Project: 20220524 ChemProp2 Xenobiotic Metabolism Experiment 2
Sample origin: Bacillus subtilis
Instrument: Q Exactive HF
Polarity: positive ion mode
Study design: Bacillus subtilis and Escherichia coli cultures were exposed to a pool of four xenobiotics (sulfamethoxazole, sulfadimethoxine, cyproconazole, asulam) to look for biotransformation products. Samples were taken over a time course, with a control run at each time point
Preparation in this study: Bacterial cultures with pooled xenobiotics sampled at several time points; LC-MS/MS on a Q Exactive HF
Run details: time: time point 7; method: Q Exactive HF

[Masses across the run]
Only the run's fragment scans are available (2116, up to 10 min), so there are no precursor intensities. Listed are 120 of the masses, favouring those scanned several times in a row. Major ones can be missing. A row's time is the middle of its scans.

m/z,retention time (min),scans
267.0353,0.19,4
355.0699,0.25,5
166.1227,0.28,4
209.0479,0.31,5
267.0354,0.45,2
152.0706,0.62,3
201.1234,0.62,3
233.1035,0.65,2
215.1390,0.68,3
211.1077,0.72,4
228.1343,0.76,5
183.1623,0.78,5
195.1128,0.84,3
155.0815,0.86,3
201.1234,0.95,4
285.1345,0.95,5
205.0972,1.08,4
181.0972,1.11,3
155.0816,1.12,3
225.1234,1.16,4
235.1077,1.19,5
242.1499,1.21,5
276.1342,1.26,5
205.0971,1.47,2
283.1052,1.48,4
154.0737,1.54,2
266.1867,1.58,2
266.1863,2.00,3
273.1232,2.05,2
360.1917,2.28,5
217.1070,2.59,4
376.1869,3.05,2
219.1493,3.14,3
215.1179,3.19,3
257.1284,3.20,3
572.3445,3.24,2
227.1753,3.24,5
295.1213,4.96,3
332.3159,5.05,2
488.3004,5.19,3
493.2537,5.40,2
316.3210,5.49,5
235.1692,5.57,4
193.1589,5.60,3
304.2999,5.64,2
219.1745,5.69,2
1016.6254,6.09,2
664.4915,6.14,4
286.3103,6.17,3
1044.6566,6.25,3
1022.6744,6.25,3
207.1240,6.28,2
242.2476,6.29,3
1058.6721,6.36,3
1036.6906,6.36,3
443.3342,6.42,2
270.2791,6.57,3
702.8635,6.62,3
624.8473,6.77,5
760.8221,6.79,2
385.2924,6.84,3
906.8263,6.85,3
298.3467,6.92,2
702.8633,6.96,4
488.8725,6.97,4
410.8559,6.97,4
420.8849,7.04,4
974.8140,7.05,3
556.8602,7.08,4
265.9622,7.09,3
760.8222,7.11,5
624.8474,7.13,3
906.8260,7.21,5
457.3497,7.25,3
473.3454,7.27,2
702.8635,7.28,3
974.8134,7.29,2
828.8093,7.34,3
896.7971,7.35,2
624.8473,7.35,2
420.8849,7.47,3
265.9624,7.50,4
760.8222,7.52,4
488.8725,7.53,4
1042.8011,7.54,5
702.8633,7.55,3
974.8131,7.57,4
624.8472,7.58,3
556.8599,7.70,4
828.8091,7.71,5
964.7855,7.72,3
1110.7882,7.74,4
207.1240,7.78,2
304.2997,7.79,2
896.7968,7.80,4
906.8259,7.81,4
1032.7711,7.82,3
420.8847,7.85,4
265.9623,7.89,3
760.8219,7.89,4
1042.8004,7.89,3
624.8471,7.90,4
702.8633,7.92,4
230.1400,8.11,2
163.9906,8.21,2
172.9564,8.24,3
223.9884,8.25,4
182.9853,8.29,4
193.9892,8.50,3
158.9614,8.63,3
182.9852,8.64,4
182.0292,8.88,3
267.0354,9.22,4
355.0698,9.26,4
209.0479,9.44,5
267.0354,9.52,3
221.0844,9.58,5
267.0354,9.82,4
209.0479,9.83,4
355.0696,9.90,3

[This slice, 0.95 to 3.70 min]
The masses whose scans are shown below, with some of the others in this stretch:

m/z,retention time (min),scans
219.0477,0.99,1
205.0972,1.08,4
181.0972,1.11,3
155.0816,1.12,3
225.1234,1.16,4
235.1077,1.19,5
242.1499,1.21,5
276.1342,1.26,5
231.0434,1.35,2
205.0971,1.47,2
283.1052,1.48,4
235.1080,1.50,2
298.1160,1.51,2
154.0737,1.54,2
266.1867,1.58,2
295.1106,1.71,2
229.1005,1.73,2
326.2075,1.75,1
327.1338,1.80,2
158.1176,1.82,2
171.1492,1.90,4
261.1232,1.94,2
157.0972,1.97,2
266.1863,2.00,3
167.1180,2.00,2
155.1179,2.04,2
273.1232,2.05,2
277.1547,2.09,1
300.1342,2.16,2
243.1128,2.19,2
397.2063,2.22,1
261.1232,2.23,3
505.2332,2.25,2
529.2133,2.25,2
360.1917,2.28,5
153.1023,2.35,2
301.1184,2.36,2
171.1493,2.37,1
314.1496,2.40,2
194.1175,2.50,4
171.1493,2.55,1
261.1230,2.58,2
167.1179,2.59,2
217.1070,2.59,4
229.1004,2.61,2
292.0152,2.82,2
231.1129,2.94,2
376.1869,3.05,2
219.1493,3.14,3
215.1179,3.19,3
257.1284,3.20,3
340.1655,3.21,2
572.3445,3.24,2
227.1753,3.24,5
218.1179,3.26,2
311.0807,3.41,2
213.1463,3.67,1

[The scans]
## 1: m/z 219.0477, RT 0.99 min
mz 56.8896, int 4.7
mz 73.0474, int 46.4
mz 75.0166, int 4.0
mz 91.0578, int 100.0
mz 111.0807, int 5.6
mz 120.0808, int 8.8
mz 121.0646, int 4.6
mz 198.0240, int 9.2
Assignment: No formula scored well. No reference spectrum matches.

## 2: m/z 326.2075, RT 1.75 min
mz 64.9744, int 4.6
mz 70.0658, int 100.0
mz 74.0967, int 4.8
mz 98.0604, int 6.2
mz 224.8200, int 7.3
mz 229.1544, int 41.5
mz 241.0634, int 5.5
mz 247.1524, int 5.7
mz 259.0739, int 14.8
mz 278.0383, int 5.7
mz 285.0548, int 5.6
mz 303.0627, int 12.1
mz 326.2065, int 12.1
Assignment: Tentatively Pro-Pro-Ile, CCC(C)C(NC(=O)C1CCCN1C(=O)C1CCCN1)C(=O)O or a related isomer (C16H27N3O4, [M+H]+). Likely class: Polypeptides.
Candidates for C16H27N3O4 [M+H]+, with the chance of each: 0.09 Pro-Pro-Ile, CCC(C)C(NC(=O)C1CCCN1C(=O)C1CCCN1)C(=O)O; 0.08 Pro-Pro-Leu, CC(C)CC(NC(=O)C1CCCN1C(=O)C1CCCN1)C(=O)O; 0.83 none of these
Peak assignments: 70.0658: C4H8N+; 74.0967: C4H12N+; 98.0604: C5H8NO+; 229.1544: C11H21N2O3+; 326.2065: C16H28N3O4+ precursor

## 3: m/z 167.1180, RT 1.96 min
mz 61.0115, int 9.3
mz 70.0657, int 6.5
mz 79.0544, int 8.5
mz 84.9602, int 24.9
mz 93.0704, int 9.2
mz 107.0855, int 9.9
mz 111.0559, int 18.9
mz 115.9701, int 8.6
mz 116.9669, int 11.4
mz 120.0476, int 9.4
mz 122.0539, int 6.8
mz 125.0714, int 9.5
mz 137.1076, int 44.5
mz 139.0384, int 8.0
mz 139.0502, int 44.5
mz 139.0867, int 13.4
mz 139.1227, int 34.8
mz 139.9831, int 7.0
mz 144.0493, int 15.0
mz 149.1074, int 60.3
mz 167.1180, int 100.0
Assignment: Ion formula C9H15N2O+; adduct and structure open.
Peak assignments: 70.0657: C4H8N+; 79.0544: C6H7+; 93.0704: C7H9+; 107.0855: C8H11+; 111.0559: C5H7N2O+; 125.0714: C6H9N2O+; 137.1076: C8H13N2+; 139.0867: C7H11N2O+; 139.1227: C8H15N2+; 149.1074: C9H13N2+; 167.1180: C9H15N2O+ precursor

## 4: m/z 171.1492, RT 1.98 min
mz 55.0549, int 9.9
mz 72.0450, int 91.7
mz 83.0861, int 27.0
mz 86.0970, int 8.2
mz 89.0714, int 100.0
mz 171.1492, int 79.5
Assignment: Ion C9H19N2O+, likely [M+H]+ of C9H18N2O; structure open.
Candidates for C9H18N2O [M+H]+, with the chance of each: 0.38 3-Cyclohexyl-1,1-dimethylurea, CN(C)C(=O)NC1CCCCC1; 0.62 none of these
Peak assignments: 55.0549: C4H7+; 72.0450: C3H6NO+; 83.0861: C6H11+; 86.0970: C5H12N+; 89.0714: C3H9N2O+; 171.1492: C9H19N2O+ precursor

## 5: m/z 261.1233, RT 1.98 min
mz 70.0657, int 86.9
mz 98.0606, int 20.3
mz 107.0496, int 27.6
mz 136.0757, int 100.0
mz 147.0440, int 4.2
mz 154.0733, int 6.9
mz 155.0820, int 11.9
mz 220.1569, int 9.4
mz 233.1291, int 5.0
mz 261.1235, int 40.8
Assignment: [M+H]+ of cyclo(tyrosyl-prolyl) (C14H16N2O3); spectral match. O=C1C(Cc2ccc(O)cc2)N=C(O)C2CCCN12. Belongs to Carboxylic acids and derivatives.
Peak assignments: 70.0657: C4H8N+ pyrrolinium (proline/pyrrolidine immonium); 98.0606: C5H8NO+; 107.0496: C7H7O+ hydroxybenzyl; 136.0757: C8H10NO+ tyrosine immonium; 147.0440: C9H7O2+; 155.0820: C7H11N2O2+ (piece *C1N=C(O)C2CCCN2C1=O); 233.1291: C13H17N2O2+; 261.1235: C14H17N2O3+ precursor

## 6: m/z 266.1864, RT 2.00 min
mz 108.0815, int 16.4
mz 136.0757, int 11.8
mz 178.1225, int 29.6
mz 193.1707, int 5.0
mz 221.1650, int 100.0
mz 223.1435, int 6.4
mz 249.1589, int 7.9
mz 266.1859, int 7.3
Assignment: Best ion formula, uncertain: C14H24N3O2+.
Peak assignments: 108.0815: C7H10N+; 136.0757: C8H10NO+; 178.1225: C11H16NO+; 193.1707: C12H21N2+; 221.1650: C13H21N2O+; 223.1435: C12H19N2O2+; 266.1859: C14H24N3O2+ precursor

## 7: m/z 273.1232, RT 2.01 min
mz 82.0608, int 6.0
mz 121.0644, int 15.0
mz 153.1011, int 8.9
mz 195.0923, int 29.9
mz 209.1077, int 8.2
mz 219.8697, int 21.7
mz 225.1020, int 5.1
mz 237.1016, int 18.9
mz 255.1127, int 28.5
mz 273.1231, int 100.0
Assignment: Ion C15H17N2O3+, likely [M+H]+ of C15H16N2O3; structure open. Likely class: Harmala alkaloids.
Candidates for C15H16N2O3 [M+H]+, with the chance of each: 0.37 4-(9H-Pyrido[3,4-b]indol-1-yl)-1,2,4-butanetriol, OCC(O)CC(O)c1nccc2c1[nH]c1ccccc12; 0.63 none of these
Peak assignments: 121.0644: C8H9O+; 195.0923: C13H11N2+; 209.1077: C14H13N2+; 225.1020: C14H13N2O+; 237.1016: C15H13N2O+; 255.1127: C15H15N2O2+; 273.1231: C15H17N2O3+ precursor

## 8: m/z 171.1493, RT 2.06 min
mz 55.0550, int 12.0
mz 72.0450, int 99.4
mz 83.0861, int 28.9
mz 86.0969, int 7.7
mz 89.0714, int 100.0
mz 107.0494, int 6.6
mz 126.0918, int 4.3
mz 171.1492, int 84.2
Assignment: Ion C9H19N2O+, likely [M+H]+ of C9H18N2O; structure open.
Candidates for C9H18N2O [M+H]+, with the chance of each: 0.38 3-Cyclohexyl-1,1-dimethylurea, CN(C)C(=O)NC1CCCCC1; 0.62 none of these
Peak assignments: 55.0550: C4H7+; 72.0450: C3H6NO+; 83.0861: C6H11+; 86.0969: C5H12N+; 89.0714: C3H9N2O+; 126.0918: C7H12NO+; 171.1492: C9H19N2O+ precursor

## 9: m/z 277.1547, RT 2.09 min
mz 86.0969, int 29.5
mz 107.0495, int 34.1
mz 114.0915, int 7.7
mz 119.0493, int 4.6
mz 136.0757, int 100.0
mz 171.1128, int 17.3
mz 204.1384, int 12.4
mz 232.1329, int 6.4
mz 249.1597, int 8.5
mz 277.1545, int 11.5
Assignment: Cyclo(Tyr-Leu), C15H20N2O3, [M+H]+, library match (level 2). SMILES CC(C)CC1NC(=O)C(Cc2ccc(O)cc2)NC1=O Isomers are not excluded. Compound class: Carboxylic acids and derivatives.
Peak assignments: 86.0969: C5H12N+; 107.0495: C7H7O+; 114.0915: C6H12NO+; 119.0493: C8H7O+; 136.0757: C8H10NO+; 171.1128: C8H15N2O2+; 204.1384: C13H18NO+; 232.1329: C14H18NO2+; 249.1597: C14H21N2O2+; 277.1545: C15H21N2O3+ precursor

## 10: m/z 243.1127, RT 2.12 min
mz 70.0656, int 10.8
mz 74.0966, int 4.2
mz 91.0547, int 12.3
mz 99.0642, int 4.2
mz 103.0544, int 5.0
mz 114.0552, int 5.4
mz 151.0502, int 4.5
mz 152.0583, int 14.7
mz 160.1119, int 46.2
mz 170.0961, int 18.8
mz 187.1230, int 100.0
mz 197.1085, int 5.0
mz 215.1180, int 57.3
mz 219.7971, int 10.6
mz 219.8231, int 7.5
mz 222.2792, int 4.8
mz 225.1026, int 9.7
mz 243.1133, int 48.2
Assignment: Ion formula C14H15N2O2+; adduct and structure open. Likely class: Carboxylic acids and derivatives.
Peak assignments: 70.0656: C4H8N+; 91.0547: C7H7+; 103.0544: C8H7+; 114.0552: C5H8NO2+; 151.0502: C7H7N2O2+; 152.0583: C7H8N2O2+•; 160.1119: C11H14N+; 170.0961: C12H12N+; 187.1230: C12H15N2+; 197.1085: C13H13N2+; 215.1180: C13H15N2O+; 225.1026: C14H13N2O+; 243.1133: C14H15N2O2+ precursor

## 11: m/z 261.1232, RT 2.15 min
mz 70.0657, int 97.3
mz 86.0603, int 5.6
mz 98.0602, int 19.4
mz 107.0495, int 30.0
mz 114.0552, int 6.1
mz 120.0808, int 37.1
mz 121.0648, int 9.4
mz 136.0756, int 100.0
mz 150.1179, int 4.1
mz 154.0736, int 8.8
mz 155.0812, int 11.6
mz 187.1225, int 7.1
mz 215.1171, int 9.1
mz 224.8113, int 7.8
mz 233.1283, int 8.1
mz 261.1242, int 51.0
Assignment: Level 3: C14H16N2O3 | [M+H]+ | cyclo(tyrosyl-prolyl) or isomer | O=C1C(Cc2ccc(O)cc2)N=C(O)C2CCCN12. Compound class: Organic acids and derivatives / Carboxylic acids and derivatives.
Peak assignments: 70.0657: C4H8N+; 98.0602: C5H8NO+; 107.0495: C7H7O+; 136.0756: C8H10NO+; 155.0812: C7H11N2O2+; 233.1283: C13H17N2O2+; 261.1242: C14H17N2O3+ precursor

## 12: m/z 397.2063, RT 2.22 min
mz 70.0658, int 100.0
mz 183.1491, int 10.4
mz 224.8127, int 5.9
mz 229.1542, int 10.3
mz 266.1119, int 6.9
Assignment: Ion C18H29N4O6+, likely [M+H]+ of C18H28N4O6; structure open. Likely class: Polypeptides.
Candidates for C18H28N4O6 [M+H]+, with the chance of each: 0.11 CCC(C)C(NC(=O)C1CCCN1C(=O)CNC(=O)C1CCC(=O)N1)C(=O)O (in silico); 0.03 CC(C)CC(NC(=O)C1CCCN1C(=O)CNC(=O)C1CCC(=O)N1)C(=O)O (in silico); 0.86 none of these
Peak assignments: 70.0658: C4H8N+; 183.1491: C10H19N2O+; 229.1542: C11H21N2O3+

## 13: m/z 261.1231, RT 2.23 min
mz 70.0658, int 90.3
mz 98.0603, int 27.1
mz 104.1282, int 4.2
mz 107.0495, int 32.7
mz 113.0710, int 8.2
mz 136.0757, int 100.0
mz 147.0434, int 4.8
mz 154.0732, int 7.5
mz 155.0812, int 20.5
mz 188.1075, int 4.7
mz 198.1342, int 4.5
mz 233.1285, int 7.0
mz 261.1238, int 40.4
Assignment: C14H16N2O3, seen as [M+H]+. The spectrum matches cyclo(tyrosyl-prolyl), O=C1C(Cc2ccc(O)cc2)N=C(O)C2CCCN12 (MSI level 2). Class: Carboxylic acids and derivatives.
Peak assignments: 70.0658: C4H8N+ pyrrolinium (proline/pyrrolidine immonium); 98.0603: C5H8NO+; 107.0495: C7H7O+ hydroxybenzyl; 113.0710: C5H9N2O+; 136.0757: C8H10NO+ tyrosine immonium; 147.0434: C9H7O2+; 155.0812: C7H11N2O2+ (piece *C1N=C(O)C2CCCN2C1=O); 188.1075: C12H14NO+; 233.1285: C13H17N2O2+; 261.1238: C14H17N2O3+ precursor

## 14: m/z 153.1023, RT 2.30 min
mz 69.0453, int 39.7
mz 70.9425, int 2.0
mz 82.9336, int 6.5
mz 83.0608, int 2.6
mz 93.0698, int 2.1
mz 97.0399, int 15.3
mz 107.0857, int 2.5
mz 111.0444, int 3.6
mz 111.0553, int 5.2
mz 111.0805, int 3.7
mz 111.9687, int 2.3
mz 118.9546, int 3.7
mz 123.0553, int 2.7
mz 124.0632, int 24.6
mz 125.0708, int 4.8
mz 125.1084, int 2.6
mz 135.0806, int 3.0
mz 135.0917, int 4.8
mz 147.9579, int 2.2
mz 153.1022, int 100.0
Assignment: Ion formula C8H13N2O+; adduct and structure open.
Peak assignments: 69.0453: C3H5N2+; 83.0608: C4H7N2+; 93.0698: C7H9+; 97.0399: C4H5N2O+; 111.0553: C5H7N2O+; 111.0805: C7H11O+; 123.0553: C6H7N2O+; 124.0632: C6H8N2O+•; 125.0708: C6H9N2O+; 125.1084: C7H13N2+; 135.0917: C8H11N2+; 153.1022: C8H13N2O+ precursor

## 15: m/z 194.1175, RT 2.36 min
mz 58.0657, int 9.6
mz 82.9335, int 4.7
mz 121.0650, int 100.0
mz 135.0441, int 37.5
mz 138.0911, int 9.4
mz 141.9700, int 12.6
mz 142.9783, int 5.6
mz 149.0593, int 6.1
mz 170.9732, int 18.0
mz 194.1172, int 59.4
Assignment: Ion formula C11H16NO2+; adduct and structure open.
Peak assignments: 58.0657: C3H8N+; 121.0650: C8H9O+; 135.0441: C8H7O2+; 138.0911: C8H12NO+; 149.0593: C9H9O2+; 194.1172: C11H16NO2+ precursor

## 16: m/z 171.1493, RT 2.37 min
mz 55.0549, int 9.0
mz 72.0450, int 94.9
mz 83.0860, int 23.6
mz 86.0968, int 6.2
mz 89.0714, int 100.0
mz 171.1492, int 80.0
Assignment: Ion C9H19N2O+, likely [M+H]+ of C9H18N2O; structure open.
Candidates for C9H18N2O [M+H]+, with the chance of each: 0.38 3-Cyclohexyl-1,1-dimethylurea, CN(C)C(=O)NC1CCCCC1; 0.62 none of these
Peak assignments: 55.0549: C4H7+; 72.0450: C3H6NO+; 83.0860: C6H11+; 86.0968: C5H12N+; 89.0714: C3H9N2O+; 171.1492: C9H19N2O+ precursor

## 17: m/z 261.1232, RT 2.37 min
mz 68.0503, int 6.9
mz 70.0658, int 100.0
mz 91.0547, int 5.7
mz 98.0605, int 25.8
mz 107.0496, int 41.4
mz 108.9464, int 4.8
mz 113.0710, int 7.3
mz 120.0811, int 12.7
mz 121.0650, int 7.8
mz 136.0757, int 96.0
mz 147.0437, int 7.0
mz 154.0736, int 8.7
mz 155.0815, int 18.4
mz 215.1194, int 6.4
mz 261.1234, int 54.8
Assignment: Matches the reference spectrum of cyclo(tyrosyl-prolyl). Formula C14H16N2O3, ion [M+H]+, structure O=C1C(Cc2ccc(O)cc2)N=C(O)C2CCCN12. Belongs to Organic acids and derivatives / Carboxylic acids and derivatives.
Peak assignments: 70.0658: C4H8N+ pyrrolinium (proline/pyrrolidine immonium); 98.0605: C5H8NO+; 107.0496: C7H7O+ hydroxybenzyl; 113.0710: C5H9N2O+; 136.0757: C8H10NO+ tyrosine immonium; 147.0437: C9H7O2+; 155.0815: C7H11N2O2+ (piece *C1N=C(O)C2CCCN2C1=O); 261.1234: C14H17N2O3+ precursor

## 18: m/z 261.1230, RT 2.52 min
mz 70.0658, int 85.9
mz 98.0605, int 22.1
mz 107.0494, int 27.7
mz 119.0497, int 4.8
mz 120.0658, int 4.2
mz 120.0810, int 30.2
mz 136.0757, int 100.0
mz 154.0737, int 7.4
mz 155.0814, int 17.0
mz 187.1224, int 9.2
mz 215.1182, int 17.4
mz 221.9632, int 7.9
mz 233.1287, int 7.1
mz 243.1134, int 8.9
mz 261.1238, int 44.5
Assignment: C14H16N2O3, [M+H]+: cyclo(tyrosyl-prolyl) or an isomer (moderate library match). O=C1C(Cc2ccc(O)cc2)N=C(O)C2CCCN12. (Carboxylic acids and derivatives).
Peak assignments: 70.0658: C4H8N+; 98.0605: C5H8NO+; 107.0494: C7H7O+; 119.0497: C8H7O+; 136.0757: C8H10NO+; 155.0814: C7H11N2O2+; 233.1287: C13H17N2O2+; 261.1238: C14H17N2O3+ precursor

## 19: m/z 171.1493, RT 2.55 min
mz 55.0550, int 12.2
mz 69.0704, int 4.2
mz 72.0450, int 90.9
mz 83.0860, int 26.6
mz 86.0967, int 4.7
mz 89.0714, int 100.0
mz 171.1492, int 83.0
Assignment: Ion C9H19N2O+, likely [M+H]+ of C9H18N2O; structure open.
Candidates for C9H18N2O [M+H]+, with the chance of each: 0.38 3-Cyclohexyl-1,1-dimethylurea, CN(C)C(=O)NC1CCCCC1; 0.62 none of these
Peak assignments: 55.0550: C4H7+; 69.0704: C5H9+; 72.0450: C3H6NO+; 83.0860: C6H11+; 86.0967: C5H12N+; 89.0714: C3H9N2O+; 171.1492: C9H19N2O+ precursor

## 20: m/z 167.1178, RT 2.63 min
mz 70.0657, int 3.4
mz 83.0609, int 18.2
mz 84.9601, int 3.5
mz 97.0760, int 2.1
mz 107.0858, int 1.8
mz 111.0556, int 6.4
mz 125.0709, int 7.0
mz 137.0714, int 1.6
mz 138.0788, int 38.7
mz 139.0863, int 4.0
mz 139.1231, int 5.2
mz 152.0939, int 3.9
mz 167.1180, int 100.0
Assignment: Ion C9H15N2O+, likely [M+H]+ of C9H14N2O; structure open.
Candidates for C9H14N2O [M+H]+, with the chance of each: 0.25 CCC(C)c1nccnc1OC; 0.03 CCC(C)c1cnc(C)c(O)n1 (in silico); 0.03 CCC(C)c1ncc(C)[nH]c1=O (in silico); 0.69 none of these
Peak assignments: 70.0657: C4H8N+; 83.0609: C4H7N2+; 97.0760: C5H9N2+; 107.0858: C8H11+; 111.0556: C5H7N2O+; 125.0709: C6H9N2O+; 137.0714: C7H9N2O+; 138.0788: C7H10N2O+•; 139.0863: C7H11N2O+; 139.1231: C8H15N2+; 152.0939: C8H12N2O+•; 167.1180: C9H15N2O+ precursor

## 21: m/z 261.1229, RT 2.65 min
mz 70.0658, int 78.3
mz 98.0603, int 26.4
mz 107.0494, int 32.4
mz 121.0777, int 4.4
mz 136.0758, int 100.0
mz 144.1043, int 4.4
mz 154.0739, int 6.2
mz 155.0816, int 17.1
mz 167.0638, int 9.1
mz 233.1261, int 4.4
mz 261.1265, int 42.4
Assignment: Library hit: cyclo(tyrosyl-prolyl); C14H16N2O3; [M+H]+; c1cc(CC2N=C(O)C3CCCN3C2=O)ccc1O. Compound class: Organic acids and derivatives > Carboxylic acids and derivatives.
Peak assignments: 70.0658: C4H8N+ pyrrolinium (proline/pyrrolidine immonium); 98.0603: C5H8NO+; 107.0494: C7H7O+ hydroxybenzyl; 136.0758: C8H10NO+ tyrosine immonium; 155.0816: C7H11N2O2+ (piece *C1N=C(O)C2CCCN2C1=O); 261.1265: C14H17N2O3+ precursor

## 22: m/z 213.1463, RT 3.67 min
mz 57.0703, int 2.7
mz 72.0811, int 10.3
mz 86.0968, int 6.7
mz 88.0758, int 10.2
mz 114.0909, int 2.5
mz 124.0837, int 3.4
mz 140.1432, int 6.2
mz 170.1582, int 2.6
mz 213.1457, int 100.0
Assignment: By mass alone: 140.1432 C9H18N+, 57.0703 C4H9+. No formula scored well. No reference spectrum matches.

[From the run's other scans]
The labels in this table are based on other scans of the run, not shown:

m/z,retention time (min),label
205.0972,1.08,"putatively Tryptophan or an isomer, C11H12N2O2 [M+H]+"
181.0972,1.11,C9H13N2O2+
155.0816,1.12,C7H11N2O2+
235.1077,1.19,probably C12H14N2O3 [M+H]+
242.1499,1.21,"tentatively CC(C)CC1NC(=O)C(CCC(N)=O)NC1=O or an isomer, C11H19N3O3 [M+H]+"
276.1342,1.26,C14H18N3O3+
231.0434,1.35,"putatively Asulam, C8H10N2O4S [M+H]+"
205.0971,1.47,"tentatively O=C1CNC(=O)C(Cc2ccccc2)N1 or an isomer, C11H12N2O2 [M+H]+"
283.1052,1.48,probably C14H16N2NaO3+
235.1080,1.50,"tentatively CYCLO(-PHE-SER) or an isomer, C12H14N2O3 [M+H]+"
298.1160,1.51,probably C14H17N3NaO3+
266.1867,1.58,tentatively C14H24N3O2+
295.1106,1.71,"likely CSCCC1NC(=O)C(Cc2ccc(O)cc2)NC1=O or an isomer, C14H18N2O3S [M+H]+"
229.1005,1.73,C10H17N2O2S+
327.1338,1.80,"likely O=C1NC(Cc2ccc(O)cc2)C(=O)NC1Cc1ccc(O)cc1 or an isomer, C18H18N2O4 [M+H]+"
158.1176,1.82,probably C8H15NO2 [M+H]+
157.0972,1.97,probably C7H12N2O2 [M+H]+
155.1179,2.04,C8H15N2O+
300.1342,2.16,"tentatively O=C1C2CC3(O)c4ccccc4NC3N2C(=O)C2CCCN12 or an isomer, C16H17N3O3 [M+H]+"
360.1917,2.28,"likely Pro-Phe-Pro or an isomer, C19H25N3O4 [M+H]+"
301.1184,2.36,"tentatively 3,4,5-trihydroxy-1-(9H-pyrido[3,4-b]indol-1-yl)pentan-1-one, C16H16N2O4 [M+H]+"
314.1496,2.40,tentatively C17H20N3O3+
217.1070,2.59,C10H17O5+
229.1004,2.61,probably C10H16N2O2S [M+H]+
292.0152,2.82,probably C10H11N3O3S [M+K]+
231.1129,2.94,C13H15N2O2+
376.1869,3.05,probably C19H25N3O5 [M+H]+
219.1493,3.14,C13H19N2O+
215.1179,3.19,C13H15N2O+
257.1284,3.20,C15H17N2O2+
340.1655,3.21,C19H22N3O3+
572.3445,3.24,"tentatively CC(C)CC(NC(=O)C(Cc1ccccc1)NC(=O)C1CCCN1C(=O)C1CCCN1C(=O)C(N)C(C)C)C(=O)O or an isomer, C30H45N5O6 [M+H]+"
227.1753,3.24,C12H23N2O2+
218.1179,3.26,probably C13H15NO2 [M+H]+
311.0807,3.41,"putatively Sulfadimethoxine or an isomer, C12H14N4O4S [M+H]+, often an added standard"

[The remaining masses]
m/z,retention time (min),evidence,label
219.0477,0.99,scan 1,unknown
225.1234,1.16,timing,probably [M+H-NH3]+ of the molecule that gives 242.1499 (tentatively CC(C)CC1NC(=O)C(CCC(N)=O)NC1=O or an isomer)
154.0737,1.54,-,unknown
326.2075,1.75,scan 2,"tentatively Pro-Pro-Ile or an isomer, C16H27N3O4 [M+H]+"
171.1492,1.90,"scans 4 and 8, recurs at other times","probably C9H18N2O [M+H]+ (perhaps background, or a peak's tail)"
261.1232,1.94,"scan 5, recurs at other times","putatively cyclo(tyrosyl-prolyl), C14H16N2O3 [M+H]+ (perhaps background, or a peak's tail)"
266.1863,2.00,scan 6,tentatively C14H24N3O2+
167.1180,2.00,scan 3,C9H15N2O+
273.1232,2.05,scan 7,probably C15H16N2O3 [M+H]+
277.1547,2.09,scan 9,"putatively Cyclo(Tyr-Leu) or an isomer, C15H20N2O3 [M+H]+"
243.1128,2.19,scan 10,C14H15N2O2+
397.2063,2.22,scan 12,probably C18H28N4O6 [M+H]+
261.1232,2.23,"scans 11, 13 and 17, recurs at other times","putatively cyclo(tyrosyl-prolyl), C14H16N2O3 [M+H]+ (perhaps background, or a peak's tail)"
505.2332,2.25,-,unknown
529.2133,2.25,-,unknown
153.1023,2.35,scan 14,C8H13N2O+
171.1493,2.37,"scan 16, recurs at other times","probably C9H18N2O [M+H]+ (perhaps background, or a peak's tail)"
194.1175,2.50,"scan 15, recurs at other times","C11H16NO2+ (perhaps background, or a peak's tail)"
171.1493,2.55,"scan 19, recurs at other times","probably C9H18N2O [M+H]+ (perhaps background, or a peak's tail)"
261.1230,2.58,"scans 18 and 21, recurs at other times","putatively cyclo(tyrosyl-prolyl), C14H16N2O3 [M+H]+ (perhaps background, or a peak's tail)"
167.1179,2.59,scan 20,probably C9H14N2O [M+H]+
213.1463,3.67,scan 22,unknown

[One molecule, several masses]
- At 1.21 min, 2 masses probably come from one molecule, tentatively CC(C)CC1NC(=O)C(CCC(N)=O)NC1=O or an isomer (C11H19N3O3): 242.1499 [M+H]+ and 225.1234 [M+H-NH3]+.